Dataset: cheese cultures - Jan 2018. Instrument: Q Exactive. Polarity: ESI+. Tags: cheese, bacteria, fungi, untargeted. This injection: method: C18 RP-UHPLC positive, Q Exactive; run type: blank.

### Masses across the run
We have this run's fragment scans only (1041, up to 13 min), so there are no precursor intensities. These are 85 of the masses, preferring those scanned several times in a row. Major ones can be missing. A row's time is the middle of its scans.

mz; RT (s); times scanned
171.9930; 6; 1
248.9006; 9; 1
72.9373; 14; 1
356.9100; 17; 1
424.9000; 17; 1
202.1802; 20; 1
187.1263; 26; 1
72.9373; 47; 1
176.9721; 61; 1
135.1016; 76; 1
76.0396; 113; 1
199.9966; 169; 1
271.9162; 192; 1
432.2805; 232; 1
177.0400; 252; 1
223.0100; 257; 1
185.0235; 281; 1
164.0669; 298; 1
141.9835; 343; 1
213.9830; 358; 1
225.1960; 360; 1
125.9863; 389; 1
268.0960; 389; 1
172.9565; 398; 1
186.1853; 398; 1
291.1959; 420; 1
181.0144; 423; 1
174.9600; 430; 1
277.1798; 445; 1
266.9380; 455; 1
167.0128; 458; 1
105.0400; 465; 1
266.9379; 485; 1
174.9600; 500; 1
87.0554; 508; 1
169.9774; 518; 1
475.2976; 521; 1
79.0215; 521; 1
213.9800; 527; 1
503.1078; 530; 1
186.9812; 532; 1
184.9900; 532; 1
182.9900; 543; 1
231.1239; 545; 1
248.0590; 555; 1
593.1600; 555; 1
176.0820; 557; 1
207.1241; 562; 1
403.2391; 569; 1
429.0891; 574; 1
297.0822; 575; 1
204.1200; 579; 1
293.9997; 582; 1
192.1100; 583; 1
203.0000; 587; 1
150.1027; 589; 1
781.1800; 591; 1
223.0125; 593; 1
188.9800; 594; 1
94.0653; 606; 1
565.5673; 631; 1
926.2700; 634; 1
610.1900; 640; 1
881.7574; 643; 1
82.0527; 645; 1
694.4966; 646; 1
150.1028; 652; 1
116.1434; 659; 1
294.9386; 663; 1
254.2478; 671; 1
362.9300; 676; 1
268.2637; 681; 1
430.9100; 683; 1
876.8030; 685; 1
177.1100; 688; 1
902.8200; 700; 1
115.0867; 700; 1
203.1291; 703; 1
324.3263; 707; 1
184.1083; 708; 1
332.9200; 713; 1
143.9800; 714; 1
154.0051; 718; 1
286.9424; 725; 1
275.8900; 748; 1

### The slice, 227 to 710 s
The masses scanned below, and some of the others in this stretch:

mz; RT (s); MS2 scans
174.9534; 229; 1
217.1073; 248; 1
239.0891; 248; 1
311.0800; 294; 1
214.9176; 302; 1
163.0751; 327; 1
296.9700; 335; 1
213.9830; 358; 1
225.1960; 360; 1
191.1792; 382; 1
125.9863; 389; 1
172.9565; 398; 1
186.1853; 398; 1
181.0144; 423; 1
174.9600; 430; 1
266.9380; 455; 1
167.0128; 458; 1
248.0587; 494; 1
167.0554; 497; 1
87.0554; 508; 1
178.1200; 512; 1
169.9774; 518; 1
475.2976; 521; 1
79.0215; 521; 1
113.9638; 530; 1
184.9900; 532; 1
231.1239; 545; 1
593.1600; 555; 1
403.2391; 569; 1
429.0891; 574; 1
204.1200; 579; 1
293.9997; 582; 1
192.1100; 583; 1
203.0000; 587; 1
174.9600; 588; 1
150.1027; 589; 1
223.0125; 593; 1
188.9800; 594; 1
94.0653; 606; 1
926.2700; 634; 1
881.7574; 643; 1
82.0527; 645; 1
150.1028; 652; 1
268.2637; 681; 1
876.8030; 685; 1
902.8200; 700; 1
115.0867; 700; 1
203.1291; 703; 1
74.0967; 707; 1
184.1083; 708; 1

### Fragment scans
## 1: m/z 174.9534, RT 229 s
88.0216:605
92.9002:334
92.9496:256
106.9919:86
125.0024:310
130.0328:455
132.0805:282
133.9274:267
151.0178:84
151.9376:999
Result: Reads as inorganic or metal-containing ion.

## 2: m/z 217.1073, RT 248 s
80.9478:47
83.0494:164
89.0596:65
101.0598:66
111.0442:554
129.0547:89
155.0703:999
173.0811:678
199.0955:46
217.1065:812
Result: [M+H]+ of C10H16O5; best candidate, uncertain: Lactone G (AA-DEG), O=C1CCCCC(=O)OCCOCCO1.
Peak assignments:
83.0494 = C5H7O+ (loss of C5H10O4)
89.0596 = C4H9O2+ (loss of C6H8O3)
101.0598 = C5H9O2+ (loss of C5H8O3)
111.0442 = C6H7O2+ (loss of C4H10O3)
129.0547 = C6H9O3+ (loss of C4H8O2)
155.0703 = C8H11O3+ (loss of C2H6O2)
173.0811 = C8H13O4+ (loss of C2H4O)
199.0955 = C10H15O4+ (loss of H2O)
217.1065 = C10H17O5+ precursor
Ranked candidates for C10H16O5 [M+H]+:
Lactone G (AA-DEG), O=C1CCCCC(=O)OCCOCCO1: 0.61
not listed: 0.39

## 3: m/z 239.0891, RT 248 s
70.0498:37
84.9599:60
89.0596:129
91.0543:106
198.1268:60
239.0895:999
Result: [M+Na]+ of C10H16O5; best candidate, uncertain: Lactone G (AA-DEG), O=C1CCCCC(=O)OCCOCCO1. This ion alone may not settle the call.
Peak assignments:
89.0596 = C4H9O2+ (loss of C6H7NaO3)
91.0543 = C7H7+
239.0895 = C10H16NaO5+ precursor

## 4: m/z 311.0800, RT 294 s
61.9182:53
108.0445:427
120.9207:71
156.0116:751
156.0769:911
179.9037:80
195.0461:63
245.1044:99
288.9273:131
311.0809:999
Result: Likely Sulfadimethoxine, COc1cc(NS(=O)(=O)c2ccc(N)cc2)nc(OC)n1 (C12H14N4O4S, [M+H]+). Likely class: Benzene and substituted derivatives.
Peak assignments:
108.0445 = C6H6NO+
156.0116 = C6H6NO2S+ (loss of C6H9N3O2)
156.0769 = C6H10N3O2+ (loss of C6H5NO2S)
245.1044 = C12H13N4O2+ (loss of H2O2S)
311.0809 = C12H15N4O4S+ precursor
Ranked candidates for C12H14N4O4S [M+H]+:
Sulfadimethoxine, COc1cc(NS(=O)(=O)c2ccc(N)cc2)nc(OC)n1: 0.75
sulphamoprine, COc1cc(OC)nc(NS(=O)(=O)c2ccc(N)cc2)n1: 0.09
Sulfadoxine, COc1ncnc(NS(=O)(=O)c2ccc(N)cc2)c1OC: 0.05
not listed: 0.11

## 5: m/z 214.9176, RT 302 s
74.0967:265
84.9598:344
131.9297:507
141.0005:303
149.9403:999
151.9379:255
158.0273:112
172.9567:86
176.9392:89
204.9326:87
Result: Reads as inorganic or metal-containing ion.

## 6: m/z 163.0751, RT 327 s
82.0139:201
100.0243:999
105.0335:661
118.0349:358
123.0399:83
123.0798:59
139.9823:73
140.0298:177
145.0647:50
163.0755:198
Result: The ion is C10H11O2+.

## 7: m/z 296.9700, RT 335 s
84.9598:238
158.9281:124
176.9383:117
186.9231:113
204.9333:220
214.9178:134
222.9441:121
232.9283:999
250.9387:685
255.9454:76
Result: Reads as inorganic or metal-containing ion.

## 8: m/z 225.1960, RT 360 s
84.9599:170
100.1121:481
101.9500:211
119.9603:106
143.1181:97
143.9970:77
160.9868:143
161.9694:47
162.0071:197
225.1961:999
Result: [M+H]+ of C13H24N2O; a weak lead is Dicyclohexylurea, O=C(NC1CCCCC1)NC1CCCCC1 or something close to it.

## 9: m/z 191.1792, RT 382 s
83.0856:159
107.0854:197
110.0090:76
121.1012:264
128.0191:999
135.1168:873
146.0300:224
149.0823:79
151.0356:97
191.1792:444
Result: Tentative composition C14H23+.
Peak assignments:
83.0856 = C6H11+ (loss of C8H12)
107.0854 = C8H11+ (loss of C6H12)
121.1012 = C9H13+ (loss of C5H10)
135.1168 = C10H15+ (loss of C4H8)
191.1792 = C14H23+ precursor

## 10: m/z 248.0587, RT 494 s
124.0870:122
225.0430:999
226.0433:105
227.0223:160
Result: Reads as siloxane background ion.

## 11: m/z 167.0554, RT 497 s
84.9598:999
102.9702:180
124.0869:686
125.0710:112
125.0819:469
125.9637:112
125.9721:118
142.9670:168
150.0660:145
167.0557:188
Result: Likely formula C6H6N4O2 ([M+H]+, ion C6H7N4O2+). Some main peaks are unassigned, so the spectrum may be mixed.

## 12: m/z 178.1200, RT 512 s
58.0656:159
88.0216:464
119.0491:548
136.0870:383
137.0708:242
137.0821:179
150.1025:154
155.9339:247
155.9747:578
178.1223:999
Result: Likely formula C11H15NO ([M+H]+, ion C11H16NO+).

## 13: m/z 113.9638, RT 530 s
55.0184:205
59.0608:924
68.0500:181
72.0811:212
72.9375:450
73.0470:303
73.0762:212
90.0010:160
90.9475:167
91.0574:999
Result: No annotation.

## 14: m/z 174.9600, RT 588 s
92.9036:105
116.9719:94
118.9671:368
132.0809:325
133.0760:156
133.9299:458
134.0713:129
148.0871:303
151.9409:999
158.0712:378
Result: Not annotated.

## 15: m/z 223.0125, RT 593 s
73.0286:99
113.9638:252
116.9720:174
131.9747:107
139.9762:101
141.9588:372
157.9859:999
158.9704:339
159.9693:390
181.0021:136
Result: Reads as inorganic or metal-containing ion.

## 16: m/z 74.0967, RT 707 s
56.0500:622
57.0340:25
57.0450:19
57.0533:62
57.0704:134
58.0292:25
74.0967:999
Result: Tentative composition C4H12N+. A better scan would help confirm this.

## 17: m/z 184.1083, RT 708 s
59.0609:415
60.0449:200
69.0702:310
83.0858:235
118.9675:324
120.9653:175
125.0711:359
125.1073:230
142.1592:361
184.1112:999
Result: Small ions: 125.1073 C7H13N2+, 83.0858 C6H11+, 69.0702 C5H9+, 60.0449 C2H6NO+, 59.0609 C2H7N2+.

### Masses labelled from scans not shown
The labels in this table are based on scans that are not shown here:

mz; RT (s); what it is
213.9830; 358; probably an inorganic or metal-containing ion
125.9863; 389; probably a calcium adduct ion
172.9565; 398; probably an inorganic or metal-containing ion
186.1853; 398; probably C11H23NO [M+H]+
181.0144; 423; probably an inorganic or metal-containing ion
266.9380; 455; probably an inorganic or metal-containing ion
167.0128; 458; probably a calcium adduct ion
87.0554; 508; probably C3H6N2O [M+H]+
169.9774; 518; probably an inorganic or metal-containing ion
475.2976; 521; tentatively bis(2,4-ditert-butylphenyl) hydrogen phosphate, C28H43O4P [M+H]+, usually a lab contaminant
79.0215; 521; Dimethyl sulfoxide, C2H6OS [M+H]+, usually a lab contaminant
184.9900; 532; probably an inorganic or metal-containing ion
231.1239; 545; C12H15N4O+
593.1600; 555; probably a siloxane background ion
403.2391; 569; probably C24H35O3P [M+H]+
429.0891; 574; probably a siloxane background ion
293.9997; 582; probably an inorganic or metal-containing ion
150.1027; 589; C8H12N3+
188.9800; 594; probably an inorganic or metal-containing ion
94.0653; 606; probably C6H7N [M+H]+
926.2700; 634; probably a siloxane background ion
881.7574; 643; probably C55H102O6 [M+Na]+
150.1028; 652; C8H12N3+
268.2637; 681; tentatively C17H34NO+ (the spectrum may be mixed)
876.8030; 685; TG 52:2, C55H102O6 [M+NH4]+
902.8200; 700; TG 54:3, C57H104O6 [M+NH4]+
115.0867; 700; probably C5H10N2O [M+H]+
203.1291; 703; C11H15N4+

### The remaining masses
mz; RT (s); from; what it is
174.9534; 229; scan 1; probably an inorganic or metal-containing ion
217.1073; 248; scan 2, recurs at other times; tentatively Lactone G (AA-DEG), C10H16O5 [M+H]+, usually a lab contaminant (perhaps background, or a peak's tail)
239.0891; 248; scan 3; tentatively Lactone G (AA-DEG), C10H16O5 [M+Na]+, usually a lab contaminant
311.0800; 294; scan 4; likely Sulfadimethoxine, C12H14N4O4S [M+H]+, often an added standard
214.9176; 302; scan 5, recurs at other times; probably an inorganic or metal-containing ion (perhaps background, or a peak's tail)
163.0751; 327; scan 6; probably C10H11O2+
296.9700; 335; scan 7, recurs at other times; probably an inorganic or metal-containing ion (perhaps background, or a peak's tail)
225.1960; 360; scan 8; tentatively Dicyclohexylurea or an isomer, C13H24N2O [M+H]+, usually a lab contaminant
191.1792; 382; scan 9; tentatively C14H23+
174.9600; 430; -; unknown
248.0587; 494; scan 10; probably a siloxane background ion
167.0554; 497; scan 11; probably C6H6N4O2 [M+H]+ (the spectrum may be mixed)
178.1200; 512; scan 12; probably C11H15NO [M+H]+
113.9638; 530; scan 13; unknown
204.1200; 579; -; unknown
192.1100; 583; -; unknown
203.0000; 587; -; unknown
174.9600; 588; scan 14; unknown
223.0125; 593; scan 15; probably an inorganic or metal-containing ion
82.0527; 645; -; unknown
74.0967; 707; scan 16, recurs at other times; tentatively C4H12N+ (perhaps background, or a peak's tail)
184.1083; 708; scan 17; unknown